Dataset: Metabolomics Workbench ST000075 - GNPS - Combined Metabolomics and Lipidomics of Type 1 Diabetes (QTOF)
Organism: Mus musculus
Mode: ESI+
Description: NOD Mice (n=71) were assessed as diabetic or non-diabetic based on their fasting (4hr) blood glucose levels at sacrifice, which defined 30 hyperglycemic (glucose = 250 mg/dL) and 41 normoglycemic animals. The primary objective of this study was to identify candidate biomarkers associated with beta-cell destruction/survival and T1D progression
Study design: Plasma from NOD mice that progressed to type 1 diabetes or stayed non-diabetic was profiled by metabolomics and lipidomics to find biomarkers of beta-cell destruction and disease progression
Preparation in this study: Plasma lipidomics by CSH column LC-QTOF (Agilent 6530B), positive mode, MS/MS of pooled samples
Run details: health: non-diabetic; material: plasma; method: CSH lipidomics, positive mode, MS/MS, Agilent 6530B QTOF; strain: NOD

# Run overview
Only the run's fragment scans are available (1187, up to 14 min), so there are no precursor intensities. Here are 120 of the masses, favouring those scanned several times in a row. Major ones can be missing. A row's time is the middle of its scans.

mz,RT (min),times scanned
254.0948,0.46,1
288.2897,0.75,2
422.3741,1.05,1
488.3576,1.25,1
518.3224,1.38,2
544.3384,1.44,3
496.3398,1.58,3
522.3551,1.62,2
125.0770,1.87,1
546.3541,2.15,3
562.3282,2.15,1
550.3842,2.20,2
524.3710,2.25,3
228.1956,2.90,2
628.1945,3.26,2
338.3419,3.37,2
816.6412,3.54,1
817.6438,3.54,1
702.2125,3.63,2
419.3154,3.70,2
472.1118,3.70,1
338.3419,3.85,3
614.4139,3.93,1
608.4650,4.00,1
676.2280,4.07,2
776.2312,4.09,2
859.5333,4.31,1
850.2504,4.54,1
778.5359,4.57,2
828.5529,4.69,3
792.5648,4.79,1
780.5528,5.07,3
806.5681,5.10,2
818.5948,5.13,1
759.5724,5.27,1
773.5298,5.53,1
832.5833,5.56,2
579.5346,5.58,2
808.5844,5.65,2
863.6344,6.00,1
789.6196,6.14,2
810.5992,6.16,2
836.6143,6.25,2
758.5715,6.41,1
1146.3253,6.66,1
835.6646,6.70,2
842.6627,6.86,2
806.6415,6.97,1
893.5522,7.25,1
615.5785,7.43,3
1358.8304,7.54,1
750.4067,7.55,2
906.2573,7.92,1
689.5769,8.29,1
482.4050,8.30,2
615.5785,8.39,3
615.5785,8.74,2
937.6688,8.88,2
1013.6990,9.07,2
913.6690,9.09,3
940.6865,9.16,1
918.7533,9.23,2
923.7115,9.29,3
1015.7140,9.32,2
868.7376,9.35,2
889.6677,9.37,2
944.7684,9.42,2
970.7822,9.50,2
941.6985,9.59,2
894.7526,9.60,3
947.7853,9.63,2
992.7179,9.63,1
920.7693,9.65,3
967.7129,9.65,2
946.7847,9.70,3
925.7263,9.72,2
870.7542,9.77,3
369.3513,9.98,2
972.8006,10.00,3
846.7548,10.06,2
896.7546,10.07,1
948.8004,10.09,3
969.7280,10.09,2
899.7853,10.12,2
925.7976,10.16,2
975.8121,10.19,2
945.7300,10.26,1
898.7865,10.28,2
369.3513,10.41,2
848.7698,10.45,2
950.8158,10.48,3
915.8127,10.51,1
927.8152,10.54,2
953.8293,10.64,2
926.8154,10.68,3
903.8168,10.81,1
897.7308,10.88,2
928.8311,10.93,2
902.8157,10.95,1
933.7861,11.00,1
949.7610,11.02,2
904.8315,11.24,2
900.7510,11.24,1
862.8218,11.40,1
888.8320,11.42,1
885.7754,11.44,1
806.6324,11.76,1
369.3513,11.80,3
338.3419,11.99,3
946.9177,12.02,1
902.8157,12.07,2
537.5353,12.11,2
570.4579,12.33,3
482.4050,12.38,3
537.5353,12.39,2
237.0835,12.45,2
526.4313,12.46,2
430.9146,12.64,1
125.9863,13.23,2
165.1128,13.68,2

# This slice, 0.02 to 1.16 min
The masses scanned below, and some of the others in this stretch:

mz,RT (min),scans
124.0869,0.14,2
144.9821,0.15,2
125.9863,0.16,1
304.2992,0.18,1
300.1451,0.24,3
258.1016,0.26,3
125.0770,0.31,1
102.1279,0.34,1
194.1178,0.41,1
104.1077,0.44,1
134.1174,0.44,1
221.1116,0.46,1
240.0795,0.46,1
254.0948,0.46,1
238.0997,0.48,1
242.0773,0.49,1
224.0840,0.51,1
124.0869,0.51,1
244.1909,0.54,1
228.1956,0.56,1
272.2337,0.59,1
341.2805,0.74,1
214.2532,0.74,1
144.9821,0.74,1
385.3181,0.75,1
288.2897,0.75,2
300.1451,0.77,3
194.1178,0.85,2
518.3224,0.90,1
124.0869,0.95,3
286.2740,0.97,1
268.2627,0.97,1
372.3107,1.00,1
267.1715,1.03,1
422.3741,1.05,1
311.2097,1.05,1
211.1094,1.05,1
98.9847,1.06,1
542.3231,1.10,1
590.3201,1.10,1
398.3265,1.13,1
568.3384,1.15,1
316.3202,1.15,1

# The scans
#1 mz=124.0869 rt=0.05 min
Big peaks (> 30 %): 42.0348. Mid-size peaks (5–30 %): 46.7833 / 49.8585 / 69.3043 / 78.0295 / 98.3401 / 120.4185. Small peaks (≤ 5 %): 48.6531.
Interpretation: Ion formula C6H10N3+; adduct and structure open. This scan alone may not settle the call.

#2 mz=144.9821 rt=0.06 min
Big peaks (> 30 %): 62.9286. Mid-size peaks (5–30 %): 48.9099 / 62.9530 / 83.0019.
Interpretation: Tentative composition C2H7ClO3P+. Much of the strong signal is not assigned to this ion.

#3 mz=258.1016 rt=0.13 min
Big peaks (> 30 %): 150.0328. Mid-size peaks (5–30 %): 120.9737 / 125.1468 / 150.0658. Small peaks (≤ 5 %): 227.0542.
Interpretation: Formula: undetermined. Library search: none.

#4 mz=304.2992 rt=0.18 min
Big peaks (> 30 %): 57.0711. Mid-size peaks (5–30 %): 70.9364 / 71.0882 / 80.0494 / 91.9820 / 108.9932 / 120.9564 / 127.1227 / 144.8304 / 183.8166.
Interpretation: Ion formula C21H38N+; adduct and structure open.

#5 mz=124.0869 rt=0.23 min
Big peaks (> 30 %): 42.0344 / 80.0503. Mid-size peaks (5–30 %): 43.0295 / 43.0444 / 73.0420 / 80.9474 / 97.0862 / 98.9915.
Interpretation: Ion C6H10N3+, likely [M+H]+ of C6H9N3; structure open. Estimated probability 0.87.
Peak formulas, by exact mass: 80.0503: C5H6N+ loss of CH4N2; 42.0344: C2H4N+ loss of C4H6N2

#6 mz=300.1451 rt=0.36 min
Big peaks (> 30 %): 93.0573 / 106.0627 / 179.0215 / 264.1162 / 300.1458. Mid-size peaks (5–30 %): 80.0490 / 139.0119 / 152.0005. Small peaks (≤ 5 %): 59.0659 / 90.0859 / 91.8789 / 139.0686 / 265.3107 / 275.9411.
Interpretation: By mass alone: 80.0490 C5H6N+. Ranked ion formulas (unconfirmed): C14H22NO6+ 0.20. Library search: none.

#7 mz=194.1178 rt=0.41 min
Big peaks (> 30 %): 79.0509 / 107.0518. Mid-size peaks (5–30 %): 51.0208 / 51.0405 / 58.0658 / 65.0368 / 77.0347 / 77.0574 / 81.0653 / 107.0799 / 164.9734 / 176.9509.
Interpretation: Ion C11H16NO2+, likely [M+H]+ of C11H15NO2; structure open. Much of the strong signal is not assigned to this ion.

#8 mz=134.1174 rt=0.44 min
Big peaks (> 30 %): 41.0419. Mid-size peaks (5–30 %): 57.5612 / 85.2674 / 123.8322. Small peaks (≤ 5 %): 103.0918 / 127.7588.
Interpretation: Ion formula C6H16NO2+; adduct and structure open. Much of the strong signal is not assigned to this ion.

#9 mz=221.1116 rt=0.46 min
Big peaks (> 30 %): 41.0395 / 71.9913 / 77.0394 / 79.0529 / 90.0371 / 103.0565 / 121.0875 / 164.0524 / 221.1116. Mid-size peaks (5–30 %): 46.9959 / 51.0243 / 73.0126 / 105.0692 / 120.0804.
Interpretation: Tentatively Xylazine, Cc1cccc(C)c1NC1=NCCCS1 or a related isomer (C12H16N2S, [M+H]+). Estimated probability 0.57. Class: Benzene and substituted derivatives.
Peak formulas, by exact mass: 221.1116: precursor; 164.0524: C9H10NS+ loss of C3H7N; 121.0875: C8H11N+•; 120.0804: C8H10N+; 105.0692: C8H9+; 90.0371: C3H8NS+; 77.0394: C6H5+; 46.9959: CH3S+; 41.0395: C3H5+

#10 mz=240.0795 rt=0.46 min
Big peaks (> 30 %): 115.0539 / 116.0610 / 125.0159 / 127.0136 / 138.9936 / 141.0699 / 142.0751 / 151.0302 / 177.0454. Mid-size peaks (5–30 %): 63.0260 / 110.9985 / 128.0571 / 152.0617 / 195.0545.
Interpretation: Ion formula C12H15ClNO2+; adduct and structure open. Estimated probability 0.99. Class: Benzene and substituted derivatives.
Peak formulas, by exact mass: 177.0454: C11H10Cl+ loss of CH5NO2; 152.0617: C12H8+•; 151.0302: C9H8Cl+ loss of C3H7NO2; 141.0699: C11H9+; 138.9936: C7H4ClO+; 125.0159: C7H6Cl+; 116.0610: C9H8+•; 115.0539: C9H7+; 110.9985: C6H4Cl+

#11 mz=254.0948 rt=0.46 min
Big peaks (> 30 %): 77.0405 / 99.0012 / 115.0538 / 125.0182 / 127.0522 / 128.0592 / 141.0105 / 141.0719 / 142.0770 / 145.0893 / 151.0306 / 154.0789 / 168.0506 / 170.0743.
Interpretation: Tentative composition C13H17ClNO2+. This spectrum alone may not be enough to confirm it. Much of the strong signal is not assigned to this ion.

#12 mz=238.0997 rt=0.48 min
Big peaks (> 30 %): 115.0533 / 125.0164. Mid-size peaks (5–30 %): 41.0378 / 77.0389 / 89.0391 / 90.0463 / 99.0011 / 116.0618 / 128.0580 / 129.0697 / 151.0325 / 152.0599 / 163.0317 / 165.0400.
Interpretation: Tentative composition C13H17ClNO+. This scan alone may not settle the call.

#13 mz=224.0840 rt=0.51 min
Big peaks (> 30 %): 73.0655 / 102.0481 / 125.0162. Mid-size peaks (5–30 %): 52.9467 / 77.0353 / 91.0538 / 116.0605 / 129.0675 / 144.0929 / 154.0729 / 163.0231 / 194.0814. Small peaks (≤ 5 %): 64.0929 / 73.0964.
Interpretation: Tentative composition C12H15ClNO+.

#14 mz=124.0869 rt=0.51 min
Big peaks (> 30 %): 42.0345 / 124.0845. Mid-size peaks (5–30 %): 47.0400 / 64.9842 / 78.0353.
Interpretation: Ion C6H10N3+, likely [M+H]+ of C6H9N3; structure open. Estimated probability 0.72.
Peak formulas, by exact mass: 42.0345: C2H4N+ loss of C4H6N2

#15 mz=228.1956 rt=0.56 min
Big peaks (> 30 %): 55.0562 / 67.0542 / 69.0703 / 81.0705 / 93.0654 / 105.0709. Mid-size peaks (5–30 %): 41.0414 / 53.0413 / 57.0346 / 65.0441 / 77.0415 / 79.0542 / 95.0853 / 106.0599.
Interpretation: Tentative composition C13H26NO2+. This spectrum alone may not be enough to confirm it. Estimated probability 0.80.
Peak formulas, by exact mass: 95.0853: C7H11+; 81.0705: C6H9+; 79.0542: C6H7+; 69.0703: C5H9+; 67.0542: C5H7+

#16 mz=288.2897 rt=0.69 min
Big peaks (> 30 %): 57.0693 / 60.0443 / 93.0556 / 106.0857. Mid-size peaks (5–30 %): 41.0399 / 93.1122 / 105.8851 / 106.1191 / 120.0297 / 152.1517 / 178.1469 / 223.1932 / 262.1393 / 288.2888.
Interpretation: Ion formula C17H38NO2+; adduct and structure open. Estimated probability 0.98.
Peak formulas, by exact mass: 288.2888: precursor; 106.0857: C4H12NO2+; 60.0443: C2H6NO+; 57.0693: C4H9+
Ranked candidates for C17H34O2 [M+NH4]+: FA 17:0, CCCCCCCCCCCCCCCCC(=O)O 29%; Methyl hexadecanoate, CCCCCCCCCCCCCCCC(=O)OC 23%; none of these 48%

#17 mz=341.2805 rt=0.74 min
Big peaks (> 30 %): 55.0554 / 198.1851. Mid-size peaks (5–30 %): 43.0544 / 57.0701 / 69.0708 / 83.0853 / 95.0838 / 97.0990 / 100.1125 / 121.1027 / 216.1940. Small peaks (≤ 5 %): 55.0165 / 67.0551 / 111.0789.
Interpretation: Neutral formula C19H36N2O3 ([M+H]+); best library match CUDA (internal standard), SMILES O=C(O)CCCCCCCCCCCNC(=O)NC1CCCCC1. Chain isomers are possible. Belongs to Lipids and lipid-like molecules > Fatty Acyls.
Peak formulas, by exact mass: 198.1851: C12H24NO+; 100.1125: C6H14N+; 83.0853: C6H11+; 67.0551: C5H7+; 57.0701: C4H9+; 43.0544: C3H7+

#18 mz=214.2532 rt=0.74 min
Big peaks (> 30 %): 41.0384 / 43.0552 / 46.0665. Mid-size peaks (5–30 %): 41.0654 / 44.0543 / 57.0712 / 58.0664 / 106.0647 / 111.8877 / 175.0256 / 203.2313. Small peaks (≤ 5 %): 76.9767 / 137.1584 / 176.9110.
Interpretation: Tentative composition C14H32N+. This spectrum alone may not be enough to confirm it.

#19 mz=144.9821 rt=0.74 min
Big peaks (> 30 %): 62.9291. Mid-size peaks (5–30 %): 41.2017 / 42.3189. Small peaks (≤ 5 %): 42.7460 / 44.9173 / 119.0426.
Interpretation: Tentative composition C2H7ClO3P+. Much of the strong signal is not assigned to this ion.

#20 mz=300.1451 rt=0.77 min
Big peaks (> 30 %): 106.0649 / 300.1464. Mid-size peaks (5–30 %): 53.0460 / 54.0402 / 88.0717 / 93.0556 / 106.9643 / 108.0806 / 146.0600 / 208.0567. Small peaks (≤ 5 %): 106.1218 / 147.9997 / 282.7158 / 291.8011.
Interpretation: By mass alone: 108.0806 C7H10N+, 106.0649 C7H8N+. Ranked ion formulas (unconfirmed): C14H22NO6+ 0.14. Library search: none.

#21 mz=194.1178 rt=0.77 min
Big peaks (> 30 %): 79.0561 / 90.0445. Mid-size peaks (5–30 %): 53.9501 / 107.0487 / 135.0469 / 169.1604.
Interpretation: Ion formula C11H16NO2+; adduct and structure open. Much of the strong signal is not assigned to this ion.

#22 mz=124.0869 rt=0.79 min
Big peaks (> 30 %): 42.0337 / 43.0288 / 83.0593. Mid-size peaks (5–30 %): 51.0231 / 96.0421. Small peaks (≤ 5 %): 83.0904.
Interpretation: Ion formula C6H10N3+; adduct and structure open. Estimated probability 0.98.
Peak formulas, by exact mass: 83.0593: C4H7N2+ loss of C2H3N; 51.0231: C4H3+ loss of C2H7N3; 42.0337: C2H4N+ loss of C4H6N2

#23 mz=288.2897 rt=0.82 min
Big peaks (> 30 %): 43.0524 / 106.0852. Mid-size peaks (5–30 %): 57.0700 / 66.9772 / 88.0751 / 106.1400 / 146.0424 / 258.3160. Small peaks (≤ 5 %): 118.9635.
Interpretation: Ion formula C17H38NO2+; adduct and structure open. This scan alone may not settle the call. Much of the strong signal is not assigned to this ion.

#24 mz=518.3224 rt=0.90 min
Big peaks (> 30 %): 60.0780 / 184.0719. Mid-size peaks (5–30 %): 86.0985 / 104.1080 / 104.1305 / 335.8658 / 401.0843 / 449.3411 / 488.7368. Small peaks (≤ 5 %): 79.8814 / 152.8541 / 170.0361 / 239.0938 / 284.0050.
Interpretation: Lipid: LPC 18:3 (C26H48NO7P, [M+H]+).

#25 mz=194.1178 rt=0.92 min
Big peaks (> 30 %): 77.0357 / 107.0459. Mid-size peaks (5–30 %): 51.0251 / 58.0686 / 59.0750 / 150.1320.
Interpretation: Ion formula C11H16NO2+; adduct and structure open. Much of the strong signal is not assigned to this ion.

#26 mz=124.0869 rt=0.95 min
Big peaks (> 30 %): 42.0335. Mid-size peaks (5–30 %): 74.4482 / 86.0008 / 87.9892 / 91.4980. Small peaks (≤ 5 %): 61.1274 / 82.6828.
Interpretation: Ion C6H10N3+, likely [M+H]+ of C6H9N3; structure open. Estimated probability 0.78.
Peak formulas, by exact mass: 42.0335: C2H4N+ loss of C4H6N2
Ranked candidates for C6H9N3 [M+H]+: Ampyzine, CN(C)c1cnccn1 34%; none of these 66%

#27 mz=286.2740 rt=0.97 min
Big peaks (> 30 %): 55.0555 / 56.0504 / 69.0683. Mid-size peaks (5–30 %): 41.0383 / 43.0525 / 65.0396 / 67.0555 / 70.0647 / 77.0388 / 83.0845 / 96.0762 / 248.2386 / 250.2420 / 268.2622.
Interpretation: Ion C17H36NO2+, likely [M+H]+ of C17H35NO2; structure open.

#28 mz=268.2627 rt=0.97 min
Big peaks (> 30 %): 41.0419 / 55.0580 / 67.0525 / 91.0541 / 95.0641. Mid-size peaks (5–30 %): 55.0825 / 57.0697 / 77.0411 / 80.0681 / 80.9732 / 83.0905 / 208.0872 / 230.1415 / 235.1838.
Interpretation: Tentative composition C17H34NO+. This ion alone may not settle the call. Much of the strong signal is not assigned to this ion.

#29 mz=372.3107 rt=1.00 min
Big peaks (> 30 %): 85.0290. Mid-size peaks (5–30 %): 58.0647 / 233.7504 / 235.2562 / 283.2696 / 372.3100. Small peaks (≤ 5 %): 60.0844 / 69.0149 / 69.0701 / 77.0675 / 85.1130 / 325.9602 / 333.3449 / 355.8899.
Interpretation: Ion formula C21H42NO4+; adduct and structure open. Estimated probability 0.99. Class: Fatty Acyls.
Peak formulas, by exact mass: 372.3100: precursor; 85.0290: C4H5O2+; 69.0701: C5H9+; 58.0647: C3H8N+

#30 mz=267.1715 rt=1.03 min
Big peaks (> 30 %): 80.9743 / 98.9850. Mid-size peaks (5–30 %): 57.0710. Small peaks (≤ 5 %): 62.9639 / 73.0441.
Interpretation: Ranked ion formulas (unconfirmed): C14H28KO2+ 0.23. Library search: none.

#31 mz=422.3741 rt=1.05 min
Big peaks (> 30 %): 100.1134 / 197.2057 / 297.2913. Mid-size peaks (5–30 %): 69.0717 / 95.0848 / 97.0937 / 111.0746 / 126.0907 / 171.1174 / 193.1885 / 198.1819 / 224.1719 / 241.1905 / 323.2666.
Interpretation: By mass alone: 171.1174 C13H15+, 95.0848 C7H11+. Formula: undetermined. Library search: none.

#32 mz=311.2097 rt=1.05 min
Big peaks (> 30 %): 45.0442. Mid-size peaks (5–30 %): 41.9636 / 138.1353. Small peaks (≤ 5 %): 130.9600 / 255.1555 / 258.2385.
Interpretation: Tentatively Bupivacaine, CCCCN1CCCCC1C(=O)Nc1c(C)cccc1C (C18H28N2O, [M+Na]+). Estimated probability 0.66.

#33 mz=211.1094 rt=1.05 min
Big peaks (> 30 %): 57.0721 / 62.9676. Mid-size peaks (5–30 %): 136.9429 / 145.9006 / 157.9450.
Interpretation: Ion C8H20O4P+, likely [M+H]+ of C8H19O4P; structure open. Much of the strong signal is not assigned to this ion.

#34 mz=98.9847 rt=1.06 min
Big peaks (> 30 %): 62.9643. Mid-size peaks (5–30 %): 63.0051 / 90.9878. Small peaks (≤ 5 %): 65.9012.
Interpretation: Reads as inorganic or metal-containing ion. Estimated probability 0.65.

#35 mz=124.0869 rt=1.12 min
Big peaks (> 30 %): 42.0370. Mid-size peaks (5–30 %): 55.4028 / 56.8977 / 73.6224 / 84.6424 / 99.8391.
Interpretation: Ion formula C6H10N3+; adduct and structure open. This scan alone may not settle the call. Much of the strong signal is not assigned to this ion.

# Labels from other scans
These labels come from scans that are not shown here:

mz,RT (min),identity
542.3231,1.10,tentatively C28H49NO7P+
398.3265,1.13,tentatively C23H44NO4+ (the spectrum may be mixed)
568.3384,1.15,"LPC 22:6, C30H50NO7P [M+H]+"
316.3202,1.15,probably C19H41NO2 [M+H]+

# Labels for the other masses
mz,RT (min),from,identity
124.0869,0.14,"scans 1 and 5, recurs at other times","probably C6H9N3 [M+H]+ (perhaps background, or a peak's tail)"
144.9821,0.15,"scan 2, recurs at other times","tentatively C2H7ClO3P+ (the spectrum may be mixed) (perhaps background, or a peak's tail)"
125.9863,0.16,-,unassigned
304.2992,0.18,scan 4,probably C21H38N+
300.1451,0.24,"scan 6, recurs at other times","unassigned (perhaps background, or a peak's tail)"
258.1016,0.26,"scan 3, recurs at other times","unassigned (perhaps background, or a peak's tail)"
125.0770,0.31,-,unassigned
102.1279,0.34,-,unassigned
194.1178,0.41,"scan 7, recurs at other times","probably C11H15NO2 [M+H]+ (the spectrum may be mixed) (perhaps background, or a peak's tail)"
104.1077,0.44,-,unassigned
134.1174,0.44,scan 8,probably C6H16NO2+ (the spectrum may be mixed)
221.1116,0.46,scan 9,"tentatively Xylazine or an isomer, C12H16N2S [M+H]+"
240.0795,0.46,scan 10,C12H15ClNO2+
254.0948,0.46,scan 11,tentatively C13H17ClNO2+ (the spectrum may be mixed)
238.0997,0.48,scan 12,tentatively C13H17ClNO+
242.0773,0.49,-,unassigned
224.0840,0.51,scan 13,tentatively C12H15ClNO+
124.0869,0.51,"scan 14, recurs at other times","probably C6H9N3 [M+H]+ (perhaps background, or a peak's tail)"
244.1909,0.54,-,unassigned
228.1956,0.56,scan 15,tentatively C13H26NO2+
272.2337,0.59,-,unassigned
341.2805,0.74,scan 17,"putatively CUDA (internal standard) or an isomer, C19H36N2O3 [M+H]+, often an added standard"
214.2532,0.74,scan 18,tentatively C14H32N+
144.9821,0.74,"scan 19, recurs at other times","tentatively C2H7ClO3P+ (the spectrum may be mixed) (perhaps background, or a peak's tail)"
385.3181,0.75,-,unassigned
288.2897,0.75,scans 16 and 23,C17H38NO2+
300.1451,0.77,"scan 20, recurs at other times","unassigned (perhaps background, or a peak's tail)"
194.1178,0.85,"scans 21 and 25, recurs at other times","probably C11H16NO2+ (the spectrum may be mixed) (perhaps background, or a peak's tail)"
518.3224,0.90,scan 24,"LPC 18:3, C26H48NO7P [M+H]+"
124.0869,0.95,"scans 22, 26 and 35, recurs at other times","probably C6H9N3 [M+H]+ (perhaps background, or a peak's tail)"
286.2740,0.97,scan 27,probably C17H35NO2 [M+H]+
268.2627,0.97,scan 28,tentatively C17H34NO+ (the spectrum may be mixed)
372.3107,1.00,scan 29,C21H42NO4+
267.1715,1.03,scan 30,unassigned
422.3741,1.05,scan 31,unassigned
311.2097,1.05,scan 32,"tentatively Bupivacaine, C18H28N2O [M+Na]+"
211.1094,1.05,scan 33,probably C8H19O4P [M+H]+ (the spectrum may be mixed)
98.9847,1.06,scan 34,probably an inorganic or metal-containing ion
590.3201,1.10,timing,probably [M+Na]+ of the molecule that gives 568.3384 (LPC 22:6)

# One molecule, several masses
- At 1.15 min, 2 masses probably come from one molecule, LPC 22:6 (C30H50NO7P): 568.3384 [M+H]+ and 590.3201 [M+Na]+.